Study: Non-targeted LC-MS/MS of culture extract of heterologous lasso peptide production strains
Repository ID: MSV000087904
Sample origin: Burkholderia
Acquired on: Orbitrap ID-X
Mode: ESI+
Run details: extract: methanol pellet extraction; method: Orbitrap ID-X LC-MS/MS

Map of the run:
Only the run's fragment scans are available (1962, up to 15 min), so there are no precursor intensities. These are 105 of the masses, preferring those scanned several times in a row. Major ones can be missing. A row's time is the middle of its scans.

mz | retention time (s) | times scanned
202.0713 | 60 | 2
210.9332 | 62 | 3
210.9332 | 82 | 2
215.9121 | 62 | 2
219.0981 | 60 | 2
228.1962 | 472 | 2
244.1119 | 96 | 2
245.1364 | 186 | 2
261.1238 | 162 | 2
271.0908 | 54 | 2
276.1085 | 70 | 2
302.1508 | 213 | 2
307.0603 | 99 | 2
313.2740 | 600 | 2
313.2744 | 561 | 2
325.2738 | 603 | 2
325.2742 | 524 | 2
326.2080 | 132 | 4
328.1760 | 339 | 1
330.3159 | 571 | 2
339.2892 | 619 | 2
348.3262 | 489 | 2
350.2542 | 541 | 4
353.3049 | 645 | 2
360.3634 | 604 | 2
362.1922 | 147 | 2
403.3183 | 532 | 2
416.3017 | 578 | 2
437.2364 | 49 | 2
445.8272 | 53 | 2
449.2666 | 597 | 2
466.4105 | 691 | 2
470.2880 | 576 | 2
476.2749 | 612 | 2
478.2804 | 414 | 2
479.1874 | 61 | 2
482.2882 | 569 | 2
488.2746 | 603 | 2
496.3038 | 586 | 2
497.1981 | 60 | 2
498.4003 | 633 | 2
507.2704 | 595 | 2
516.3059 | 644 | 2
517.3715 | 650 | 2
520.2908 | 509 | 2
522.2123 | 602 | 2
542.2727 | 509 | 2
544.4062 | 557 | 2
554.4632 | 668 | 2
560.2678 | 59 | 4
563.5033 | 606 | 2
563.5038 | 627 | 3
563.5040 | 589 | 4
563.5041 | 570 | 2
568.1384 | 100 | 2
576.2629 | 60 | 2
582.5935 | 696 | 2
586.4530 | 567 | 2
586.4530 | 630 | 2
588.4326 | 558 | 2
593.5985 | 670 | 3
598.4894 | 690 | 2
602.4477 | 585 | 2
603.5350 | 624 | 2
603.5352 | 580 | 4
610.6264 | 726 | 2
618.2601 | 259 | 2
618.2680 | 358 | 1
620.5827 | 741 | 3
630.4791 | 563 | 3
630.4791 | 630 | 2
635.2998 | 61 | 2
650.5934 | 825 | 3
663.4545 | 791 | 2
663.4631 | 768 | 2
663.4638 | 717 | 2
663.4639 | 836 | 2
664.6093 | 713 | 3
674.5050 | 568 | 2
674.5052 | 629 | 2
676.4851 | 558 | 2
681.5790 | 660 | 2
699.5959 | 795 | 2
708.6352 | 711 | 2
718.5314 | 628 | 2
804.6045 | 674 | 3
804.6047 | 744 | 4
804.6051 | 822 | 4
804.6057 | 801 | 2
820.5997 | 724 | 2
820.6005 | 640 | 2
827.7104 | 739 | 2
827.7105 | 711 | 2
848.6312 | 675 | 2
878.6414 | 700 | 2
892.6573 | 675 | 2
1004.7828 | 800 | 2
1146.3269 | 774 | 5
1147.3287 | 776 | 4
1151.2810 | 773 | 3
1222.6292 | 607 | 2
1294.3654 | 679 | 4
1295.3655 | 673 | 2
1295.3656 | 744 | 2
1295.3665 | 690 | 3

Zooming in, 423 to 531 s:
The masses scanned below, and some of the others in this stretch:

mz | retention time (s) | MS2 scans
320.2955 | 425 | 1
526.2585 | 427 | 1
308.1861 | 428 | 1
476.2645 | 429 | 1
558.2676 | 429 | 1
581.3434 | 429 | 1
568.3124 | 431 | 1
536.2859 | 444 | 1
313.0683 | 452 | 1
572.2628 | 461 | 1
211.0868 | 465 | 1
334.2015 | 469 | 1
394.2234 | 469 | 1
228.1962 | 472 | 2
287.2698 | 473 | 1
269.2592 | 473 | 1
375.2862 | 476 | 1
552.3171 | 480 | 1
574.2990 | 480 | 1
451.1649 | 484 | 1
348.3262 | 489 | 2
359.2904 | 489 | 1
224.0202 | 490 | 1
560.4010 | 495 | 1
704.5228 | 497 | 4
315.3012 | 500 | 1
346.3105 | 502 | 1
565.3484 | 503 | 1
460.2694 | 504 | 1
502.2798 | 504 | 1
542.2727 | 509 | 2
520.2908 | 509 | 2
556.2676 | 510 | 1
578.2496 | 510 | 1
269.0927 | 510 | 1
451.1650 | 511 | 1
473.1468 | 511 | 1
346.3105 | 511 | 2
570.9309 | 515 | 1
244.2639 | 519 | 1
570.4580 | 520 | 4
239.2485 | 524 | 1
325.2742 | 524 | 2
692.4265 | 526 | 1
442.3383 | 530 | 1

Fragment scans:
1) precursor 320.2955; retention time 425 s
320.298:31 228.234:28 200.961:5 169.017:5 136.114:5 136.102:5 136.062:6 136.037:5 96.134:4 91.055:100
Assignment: Best ion formula, uncertain: C21H38NO+. Estimated probability 0.74. Likely class: Benzene and substituted derivatives.
Peaks:
  320.298 = C21H38NO+ precursor
  91.055 = C7H7+

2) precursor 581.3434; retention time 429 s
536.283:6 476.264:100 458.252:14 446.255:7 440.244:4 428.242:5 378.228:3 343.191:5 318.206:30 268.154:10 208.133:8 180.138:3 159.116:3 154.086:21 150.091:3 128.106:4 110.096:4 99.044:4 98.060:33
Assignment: Tentative formulas, best first: C30H49N2O9+, score 0.39. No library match.

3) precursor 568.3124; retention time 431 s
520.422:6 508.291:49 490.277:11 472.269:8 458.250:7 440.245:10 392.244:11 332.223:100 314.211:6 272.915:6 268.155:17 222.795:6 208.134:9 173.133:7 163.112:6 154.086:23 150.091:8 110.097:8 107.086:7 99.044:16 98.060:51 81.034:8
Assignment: C29H46NO10+; most likely C29H45NO10 as [M+H]+. No structure assigned. Estimated probability 0.81.
Peaks:
  508.291 = C27H42NO8+ (loss of C2H4O2)
  490.277 = C24H42O10+•
  472.269 = C27H38NO6+
  392.244 = C22H34NO5+
  332.223 = C20H30NO3+
  314.211 = C20H28NO2+
  268.155 = C14H22NO4+
  208.134 = C12H18NO2+
  173.133 = C13H17+
  163.112 = C11H15O+
  154.086 = C8H12NO2+
  150.091 = C9H12NO+
  110.097 = C7H12N+
  107.086 = C8H11+
  99.044 = C5H7O2+
  98.060 = C5H8NO+
  81.034 = C5H5O+
Candidates for C29H45NO10 [M+H]+, with the chance of each:
  0.10 COC(=O)CC1CC(O)(CO)C(O)C(C=CC(C)=CCC2OC(C)C(NC(=O)C=CC(C)OC(C)=O)CC2C)O1 (in silico)
  0.90 something else

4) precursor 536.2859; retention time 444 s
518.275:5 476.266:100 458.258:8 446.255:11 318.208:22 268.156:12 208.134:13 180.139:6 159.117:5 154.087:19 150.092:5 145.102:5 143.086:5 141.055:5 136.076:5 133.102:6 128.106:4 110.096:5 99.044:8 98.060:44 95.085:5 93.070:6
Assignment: The ion is C28H42NO9+.

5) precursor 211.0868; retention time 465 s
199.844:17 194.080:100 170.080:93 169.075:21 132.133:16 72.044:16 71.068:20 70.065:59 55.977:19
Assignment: The ion is C13H11N2O+. Some main peaks are unassigned, so the spectrum may be mixed.

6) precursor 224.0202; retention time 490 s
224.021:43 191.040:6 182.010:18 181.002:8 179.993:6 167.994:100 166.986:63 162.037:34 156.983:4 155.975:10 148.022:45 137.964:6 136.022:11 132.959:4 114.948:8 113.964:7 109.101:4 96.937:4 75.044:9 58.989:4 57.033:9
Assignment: [M+H]+ of C10H9NOS2, probably 1-(1,3-benzothiazol-2-ylsulfanyl)propan-2-one, CC(=O)CSc1nc2ccccc2s1. Estimated probability 0.74. Likely class: Benzothiazoles.
Peaks:
  224.021 = C10H10NOS2+ precursor
  182.010 = C8H8NS2+ (loss of C2H2O)
  179.993 = C8H6NS2+ (loss of C2H4O)
  167.994 = C7H6NS2+ (loss of C3H4O)
  166.986 = C7H5NS2+•
  162.037 = C9H8NS+ (loss of CH2OS)
  148.022 = C8H6NS+ (loss of C2H4OS)
  136.022 = C7H6NS+ (loss of C3H4OS)
  57.033 = C3H5O+
Candidates for C10H9NOS2 [M+H]+, with the chance of each:
  0.74 1-(1,3-benzothiazol-2-ylsulfanyl)propan-2-one, CC(=O)CSc1nc2ccccc2s1
  0.26 something else

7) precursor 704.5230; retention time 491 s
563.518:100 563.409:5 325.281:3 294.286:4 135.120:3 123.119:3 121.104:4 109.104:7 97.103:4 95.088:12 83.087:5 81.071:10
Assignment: C38H75NO8P+; most likely C38H74NO8P as [M+H]+. No structure assigned. Estimated probability 0.85. Likely class: Glycerophospholipids.
Peaks:
  563.409 = C30H60O7P+
Candidates for C38H74NO8P [M+H]+, with the chance of each:
  0.11 CCCCCCCCCCCCCCCC(=O)OCC(COP(=O)(O)OCCN)OC(=O)CCCCCCCC1CC1CCCCCC
  0.05 CCCCCCCCCCCCCCCC(=O)OC(COC(=O)CCCCCCCC1CC1CCCCCC)COP(=O)(O)OCCN
  0.84 something else

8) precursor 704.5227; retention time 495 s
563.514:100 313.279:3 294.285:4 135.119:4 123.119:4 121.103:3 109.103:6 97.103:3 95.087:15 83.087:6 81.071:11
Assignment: The ion is C38H75NO8P+. Estimated probability 0.91. Likely class: Glycerophospholipids.
Peaks:
  563.514 = C33H72O4P+

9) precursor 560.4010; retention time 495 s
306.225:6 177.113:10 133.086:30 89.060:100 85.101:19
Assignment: Best ion formula, uncertain: C26H58NO11+. Estimated probability 0.81. Likely class: Organooxygen compounds.
Peaks:
  177.113 = C8H17O4+
  89.060 = C4H9O2+
  85.101 = C6H13+
Candidates for C26H54O11 [M+NH4]+, with the chance of each:
  0.13 CCCCCCOCCOCCOCCOCCOCCOCCOCCOCCOCCOCCO
  0.05 CCCOCCOCCOCCOCCOCCOCCOCCOCCOCCOCCOCCC
  0.82 something else

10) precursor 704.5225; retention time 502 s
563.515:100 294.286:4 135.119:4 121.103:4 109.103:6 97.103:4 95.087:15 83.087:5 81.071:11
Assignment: The ion is C38H75NO8P+. Estimated probability 0.91. Likely class: Glycerophospholipids.
Peaks:
  563.515 = C33H72O4P+

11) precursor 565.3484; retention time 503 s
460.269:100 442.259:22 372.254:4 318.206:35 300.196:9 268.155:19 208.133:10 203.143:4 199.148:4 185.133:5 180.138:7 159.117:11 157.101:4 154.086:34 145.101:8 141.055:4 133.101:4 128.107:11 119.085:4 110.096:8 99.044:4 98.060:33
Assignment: C30H49N2O8+; most likely C30H45NO8 as [M+NH4]+. No structure assigned. Estimated probability 0.79.
Peaks:
  460.269 = C26H38NO6+
  318.206 = C19H28NO3+
  300.196 = C19H26NO2+
  268.155 = C14H22NO4+
  208.133 = C12H18NO2+
  199.148 = C15H19+
  185.133 = C14H17+
  180.138 = C11H18NO+
  159.117 = C12H15+
  157.101 = C12H13+
  154.086 = C8H12NO2+
  145.101 = C11H13+
  141.055 = C7H9O3+
  128.107 = C7H14NO+
  119.085 = C9H11+
  110.096 = C7H12N+
  99.044 = C5H7O2+
  98.060 = C5H8NO+
Candidates for C30H45NO8 [M+NH4]+, with the chance of each:
  0.09 CC(C=CC1CC2(CO2)CC(CC(=O)O)O1)=CCC1OC(C)C(NC(=O)C=CC(C)OC(=O)C(C)C)CC1C (in silico)
  0.06 COC(=O)CC1CC2(CO2)C(C)C(C=CC(C)=CCC2OC(C)C(NC(=O)C=CC(C)OC(C)=O)CC2C)O1
  0.06 CCC(=O)CC1CC2(CO2)C(O)C(C=CC(C)=CCC2OC(C)C(NC(=O)C=CC(C)OC(C)=O)CC2C)O1
  0.79 something else

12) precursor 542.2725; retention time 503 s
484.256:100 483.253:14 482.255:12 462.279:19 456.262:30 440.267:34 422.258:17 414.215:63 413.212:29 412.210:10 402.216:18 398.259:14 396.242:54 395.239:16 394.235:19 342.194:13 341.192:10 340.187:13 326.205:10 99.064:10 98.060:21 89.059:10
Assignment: C28H41NNaO8+; most likely C28H41NO8 as [M+Na]+. No structure assigned. A better scan would help confirm this. Estimated probability 0.90.
Peaks:
  482.255 = C28H36NO6+
  395.239 = C20H36NaO6+
  394.235 = C23H33NNaO3+
  341.192 = C16H30NaO6+
  340.187 = C19H27NNaO3+
  98.060 = C5H8NO+
Candidates for C28H41NO8 [M+Na]+, with the chance of each:
  0.23 Thailanstatin D, CC(=O)OC(C)C=CC(=O)NC1CC(C)C(CC=C(C)C=CC2CC3(CO3)CC(CC(=O)O)O2)OC1C
  0.06 Spliceostatin D, C=C1CC(CC(=O)O)OC(C=CC(C)=CCC2OC(C)C(NC(=O)C=CC(C)OC(C)=O)CC2C)C1O
  0.04 C=C1OC12CC(C)(O)OC(C=CC(C)=CCC1OC(C)C(NC(=O)C=CC(C)OC(C)=O)CC1C)C2O
  0.67 something else

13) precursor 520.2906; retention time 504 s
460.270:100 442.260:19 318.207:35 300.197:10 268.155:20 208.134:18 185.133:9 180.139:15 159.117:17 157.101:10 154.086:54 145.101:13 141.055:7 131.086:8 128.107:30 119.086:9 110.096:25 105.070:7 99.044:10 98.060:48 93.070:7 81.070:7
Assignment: Elutes with scan 12, and the two masses fit one molecule, C28H41NO8, as [M+Na]+ there and [M+H]+ here. That would make the ion C28H42NO8+.
Peaks:
  460.270 = C26H38NO6+ (loss of C2H4O2)
  442.260 = C26H36NO5+ (loss of C2H6O3)
  318.207 = C19H28NO3+
  300.197 = C19H26NO2+
  268.155 = C14H22NO4+
  208.134 = C12H18NO2+
  185.133 = C14H17+
  180.139 = C11H18NO+
  159.117 = C12H15+
  157.101 = C12H13+
  154.086 = C8H12NO2+
  145.101 = C11H13+
  141.055 = C7H9O3+
  131.086 = C10H11+
  128.107 = C7H14NO+
  119.086 = C9H11+
  110.096 = C7H12N+
  105.070 = C8H9+
  99.044 = C5H7O2+
  98.060 = C5H8NO+
  93.070 = C7H9+
  81.070 = C6H9+
Candidates, with the chance of each:
  0.20 Thailanstatin D, CC(=O)OC(C)C=CC(=O)NC1CC(C)C(CC=C(C)C=CC2CC3(CO3)CC(CC(=O)O)O2)OC1C as [M+H]+
  0.04 CC(=O)OC(C)C=CC(=O)NC1CC(C)C(CC=C(C)C=CC2OC(CC(=O)O)CC(CO)C2O)OC1C as [M+H-H2O]+
  0.04 CC(=O)OC(C)C=CC(=O)NC1CC(C)C(CC=C(C)C=CC2OC(CC=O)CC3(CO3)C2O)OC1C as [M+H]+
  0.72 something else

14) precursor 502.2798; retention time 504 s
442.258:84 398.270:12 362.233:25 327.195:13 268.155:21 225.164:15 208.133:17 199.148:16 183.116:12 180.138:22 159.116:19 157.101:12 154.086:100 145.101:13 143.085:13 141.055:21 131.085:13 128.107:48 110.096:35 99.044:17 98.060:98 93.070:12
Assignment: C28H40NO7+; most likely C28H41NO8 as [M+H-H2O]+. No structure assigned. Estimated probability 0.78.
Peaks:
  442.258 = C26H36NO5+ (loss of C2H4O2)
  398.270 = C25H36NO3+
  362.233 = C21H32NO4+
  327.195 = C21H27O3+
  268.155 = C14H22NO4+
  225.164 = C17H21+
  208.133 = C12H18NO2+
  199.148 = C15H19+
  183.116 = C14H15+
  180.138 = C11H18NO+
  159.116 = C12H15+
  157.101 = C12H13+
  154.086 = C8H12NO2+
  145.101 = C11H13+
  143.085 = C11H11+
  141.055 = C7H9O3+
  131.085 = C10H11+
  128.107 = C7H14NO+
  110.096 = C7H12N+
  99.044 = C5H7O2+
  98.060 = C5H8NO+
  93.070 = C7H9+
Candidates for C28H41NO8 [M+H-H2O]+, with the chance of each:
  0.19 Thailanstatin D, CC(=O)OC(C)C=CC(=O)NC1CC(C)C(CC=C(C)C=CC2CC3(CO3)CC(CC(=O)O)O2)OC1C
  0.07 CC(=O)OC(C)C=CC(=O)NC1CC(C)C(CC=C(C)C=CC2OC(CC=O)CC3(CO3)C2O)OC1C
  0.06 Spliceostatin D, C=C1CC(CC(=O)O)OC(C=CC(C)=CCC2OC(C)C(NC(=O)C=CC(C)OC(C)=O)CC2C)C1O
  0.68 something else

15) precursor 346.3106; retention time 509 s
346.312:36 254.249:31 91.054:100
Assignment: C23H40NO+; most likely C23H40NO as [M]+. No structure assigned. Estimated probability 0.89. Likely class: Benzene and substituted derivatives.
Peaks:
  346.312 = C23H40NO+ precursor
  254.249 = C16H32NO+ (loss of C7H8)
  91.054 = C7H7+
Candidates for C23H40NO [M]+, with the chance of each:
  0.06 CC(=O)CCCCCCCCCCCC[N+](C)(C)Cc1ccccc1
  0.04 CCCCCCCCCCCC(=O)CC[N+](C)(C)Cc1ccccc1 (in silico)
  0.03 CCCCCCCCC(=O)CCCCC[N+](C)(C)Cc1ccccc1 (in silico)
  0.87 something else

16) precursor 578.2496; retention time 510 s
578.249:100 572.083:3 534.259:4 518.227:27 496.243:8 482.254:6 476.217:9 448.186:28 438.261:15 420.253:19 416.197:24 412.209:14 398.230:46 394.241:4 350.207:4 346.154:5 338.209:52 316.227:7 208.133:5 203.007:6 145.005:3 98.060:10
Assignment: [M+Na]+ of C28H42ClNO8; a weak lead is Spliceostatin F, CC(=O)OC(C)C=CC(=O)NC1CC(C)C(CC=C(C)C=CC2CC(O)(CCl)CC(CC(=O)O)O2)OC1C or something close to it. Estimated probability 0.51.
Peaks:
  578.249 = C28H42ClNNaO8+ precursor
  534.259 = C27H42ClNNaO6+ (loss of CO2)
  518.227 = C26H38ClNNaO6+ (loss of C2H4O2)
  496.243 = C24H40ClNNaO6+ (loss of C4H2O2)
  476.217 = C24H36ClNNaO5+
  448.186 = C22H32ClNNaO5+
  438.261 = C25H37NNaO4+
  416.197 = C22H32ClNNaO3+
  346.154 = C18H26ClNNaO2+
  316.227 = C20H30NO2+
  208.133 = C12H18NO2+
  203.007 = C6H9ClNaO4+
  98.060 = C5H8NO+
Candidates for C28H42ClNO8 [M+Na]+, with the chance of each:
  0.41 Spliceostatin F, CC(=O)OC(C)C=CC(=O)NC1CC(C)C(CC=C(C)C=CC2CC(O)(CCl)CC(CC(=O)O)O2)OC1C
  0.59 something else

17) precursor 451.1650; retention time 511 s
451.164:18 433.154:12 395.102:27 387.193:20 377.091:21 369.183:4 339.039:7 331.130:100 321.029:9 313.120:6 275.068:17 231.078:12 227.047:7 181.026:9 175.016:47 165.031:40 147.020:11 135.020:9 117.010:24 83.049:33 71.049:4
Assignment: Best ion formula, uncertain: C19H33O8P2+. Estimated probability 0.61.
Peaks:
  451.164 = C19H33O8P2+ precursor
  433.154 = C19H31O7P2+ (loss of H2O)
  395.102 = C15H25O8P2+ (loss of C4H8)
  377.091 = C15H23O7P2+ (loss of C4H10O)
  339.039 = C11H17O8P2+
  321.029 = C11H15O7P2+
  313.120 = C15H22O5P+
  231.078 = C10H16O4P+
  227.047 = C10H12O4P+
  181.026 = C5H10O5P+
  175.016 = C6H8O4P+
  165.031 = C5H10O4P+
  147.020 = C5H8O3P+
  135.020 = C4H8O3P+
  83.049 = C5H7O+

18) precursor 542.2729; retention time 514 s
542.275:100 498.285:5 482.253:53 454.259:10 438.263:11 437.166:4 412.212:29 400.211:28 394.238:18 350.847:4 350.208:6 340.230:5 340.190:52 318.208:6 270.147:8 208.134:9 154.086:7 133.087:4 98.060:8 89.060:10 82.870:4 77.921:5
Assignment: C28H41NNaO8+; most likely C28H41NO8 as [M+Na]+. No structure assigned. Estimated probability 0.96.
Peaks:
  542.275 = C28H41NNaO8+ precursor
  454.259 = C27H36NO5+
  438.263 = C27H36NO4+
  412.212 = C24H30NO5+
  394.238 = C25H32NO3+
  350.208 = C21H29NNaO2+
  340.190 = C21H26NO3+
  270.147 = C15H21NNaO2+
  208.134 = C12H18NO2+
  154.086 = C8H12NO2+
  98.060 = C5H8NO+
Candidates for C28H41NO8 [M+Na]+, with the chance of each:
  0.28 Thailanstatin D, CC(=O)OC(C)C=CC(=O)NC1CC(C)C(CC=C(C)C=CC2CC3(CO3)CC(CC(=O)O)O2)OC1C
  0.07 Spliceostatin D, C=C1CC(CC(=O)O)OC(C=CC(C)=CCC2OC(C)C(NC(=O)C=CC(C)OC(C)=O)CC2C)C1O
  0.05 C=C1OC12CC(C)(O)OC(C=CC(C)=CCC1OC(C)C(NC(=O)C=CC(C)OC(C)=O)CC1C)C2O
  0.60 something else

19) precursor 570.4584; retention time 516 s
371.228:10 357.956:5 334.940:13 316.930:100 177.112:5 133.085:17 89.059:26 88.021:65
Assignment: The ion is C29H64NO9+. A better scan would help confirm this. Some main peaks are unassigned, so the spectrum may be mixed.

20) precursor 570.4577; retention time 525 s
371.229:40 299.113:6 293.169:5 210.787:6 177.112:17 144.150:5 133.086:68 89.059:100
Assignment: C29H64NO9+; most likely C29H60O9 as [M+NH4]+. No structure assigned. Estimated probability 0.95. Likely class: Organooxygen compounds.
Peaks:
  371.229 = C16H35O9+
  177.112 = C8H17O4+
  89.059 = C4H9O2+
Candidates for C29H60O9 [M+NH4]+, with the chance of each:
  0.26 CCCCCCCCCCCC(C)OCCOCCOCCOCCOCCOCCOCCOCCO
  0.14 CCCCCCCCCCCCCOCCOCCOCCOCCOCCOCCOCCOCCO
  0.04 CCCCCCCCCCC(CC)OCCOCCOCCOCCOCCOCCOCCOCCO (in silico)
  0.03 CCCCCCC(CCCCCC)OCCOCCOCCOCCOCCOCCOCCOCCO (in silico)
  0.53 something else

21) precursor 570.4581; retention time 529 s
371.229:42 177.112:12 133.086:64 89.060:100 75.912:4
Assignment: C29H64NO9+; most likely C29H60O9 as [M+NH4]+. No structure assigned. Estimated probability 0.95. Likely class: Organooxygen compounds.
Peaks:
  177.112 = C8H17O4+
  89.060 = C4H9O2+
Candidates for C29H60O9 [M+NH4]+, with the chance of each:
  0.26 CCCCCCCCCCCC(C)OCCOCCOCCOCCOCCOCCOCCOCCO
  0.14 CCCCCCCCCCCCCOCCOCCOCCOCCOCCOCCOCCOCCO
  0.04 CCCCCCCCCCC(CC)OCCOCCOCCOCCOCCOCCOCCOCCO (in silico)
  0.03 CCCCCCC(CCCCCC)OCCOCCOCCOCCOCCOCCOCCOCCO (in silico)
  0.53 something else

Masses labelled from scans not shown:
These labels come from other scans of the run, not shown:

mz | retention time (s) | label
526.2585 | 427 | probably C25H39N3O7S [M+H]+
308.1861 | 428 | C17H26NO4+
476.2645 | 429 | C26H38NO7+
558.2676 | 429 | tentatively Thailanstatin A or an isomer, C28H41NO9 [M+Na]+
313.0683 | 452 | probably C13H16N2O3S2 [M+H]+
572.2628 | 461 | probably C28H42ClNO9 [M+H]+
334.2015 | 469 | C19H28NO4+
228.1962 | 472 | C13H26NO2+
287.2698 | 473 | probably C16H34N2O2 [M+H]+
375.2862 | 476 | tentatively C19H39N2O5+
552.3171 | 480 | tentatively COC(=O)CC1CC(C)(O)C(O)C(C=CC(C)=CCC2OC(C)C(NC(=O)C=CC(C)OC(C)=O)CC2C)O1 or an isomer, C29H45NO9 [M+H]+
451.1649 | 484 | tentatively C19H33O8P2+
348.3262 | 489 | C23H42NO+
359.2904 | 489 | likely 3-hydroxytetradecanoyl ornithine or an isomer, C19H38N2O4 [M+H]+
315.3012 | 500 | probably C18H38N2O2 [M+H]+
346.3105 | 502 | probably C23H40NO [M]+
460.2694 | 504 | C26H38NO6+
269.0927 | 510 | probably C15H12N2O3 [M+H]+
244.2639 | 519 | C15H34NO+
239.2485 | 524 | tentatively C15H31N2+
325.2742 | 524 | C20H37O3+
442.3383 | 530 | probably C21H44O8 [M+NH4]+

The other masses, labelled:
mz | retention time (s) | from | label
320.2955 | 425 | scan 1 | tentatively C21H38NO+
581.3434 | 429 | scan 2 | unassigned
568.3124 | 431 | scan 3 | probably C29H45NO10 [M+H]+
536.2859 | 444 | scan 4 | probably C28H42NO9+
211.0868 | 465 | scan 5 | probably C13H11N2O+ (the spectrum may be mixed)
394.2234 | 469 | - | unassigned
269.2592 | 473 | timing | probably [M+H-H2O]+ of the molecule that gives 287.2698 (C16H34N2O2)
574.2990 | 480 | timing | probably [M+Na]+ of the molecule that gives 552.3171 (C29H45NO9)
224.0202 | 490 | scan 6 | likely 1-(1,3-benzothiazol-2-ylsulfanyl)propan-2-one, C10H9NOS2 [M+H]+, usually a lab contaminant
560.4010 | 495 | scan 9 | tentatively C26H58NO11+
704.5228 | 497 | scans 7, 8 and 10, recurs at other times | probably C38H74NO8P [M+H]+ (perhaps background, or a peak's tail)
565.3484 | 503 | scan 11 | probably C30H45NO8 [M+NH4]+
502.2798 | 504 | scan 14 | probably C28H41NO8 [M+H-H2O]+
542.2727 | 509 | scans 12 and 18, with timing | probably [M+Na]+ of the molecule that gives 520.2908 (C28H41NO8)
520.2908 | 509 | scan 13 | probably C28H41NO8 [M+H]+
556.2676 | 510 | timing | probably [M+H]+ of the molecule that gives 578.2496 (tentatively Spliceostatin F or an isomer)
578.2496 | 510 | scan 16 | tentatively Spliceostatin F or an isomer, C28H42ClNO8 [M+Na]+
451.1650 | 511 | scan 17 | tentatively C19H33O8P2+
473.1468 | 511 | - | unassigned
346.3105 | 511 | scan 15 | probably C23H40NO [M]+
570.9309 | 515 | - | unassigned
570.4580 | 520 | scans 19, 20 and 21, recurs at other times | probably C29H60O9 [M+NH4]+ (perhaps background, or a peak's tail)
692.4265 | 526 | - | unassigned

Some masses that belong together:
- At 473 s, 2 masses probably come from one molecule, C16H34N2O2: 287.2698 [M+H]+ and 269.2592 [M+H-H2O]+.
- At 480 s, 2 masses probably come from one molecule, tentatively COC(=O)CC1CC(C)(O)C(O)C(C=CC(C)=CCC2OC(C)C(NC(=O)C=CC(C)OC(C)=O)CC2C)O1 or an isomer (C29H45NO9): 552.3171 [M+H]+ and 574.2990 [M+Na]+.
- At 509 s, 2 masses probably come from one molecule, C28H41NO8: 520.2908 [M+H]+ and 542.2727 [M+Na]+.
- At 510 s, 2 masses probably come from one molecule, tentatively Spliceostatin F or an isomer (C28H42ClNO8): 578.2496 [M+Na]+ and 556.2676 [M+H]+.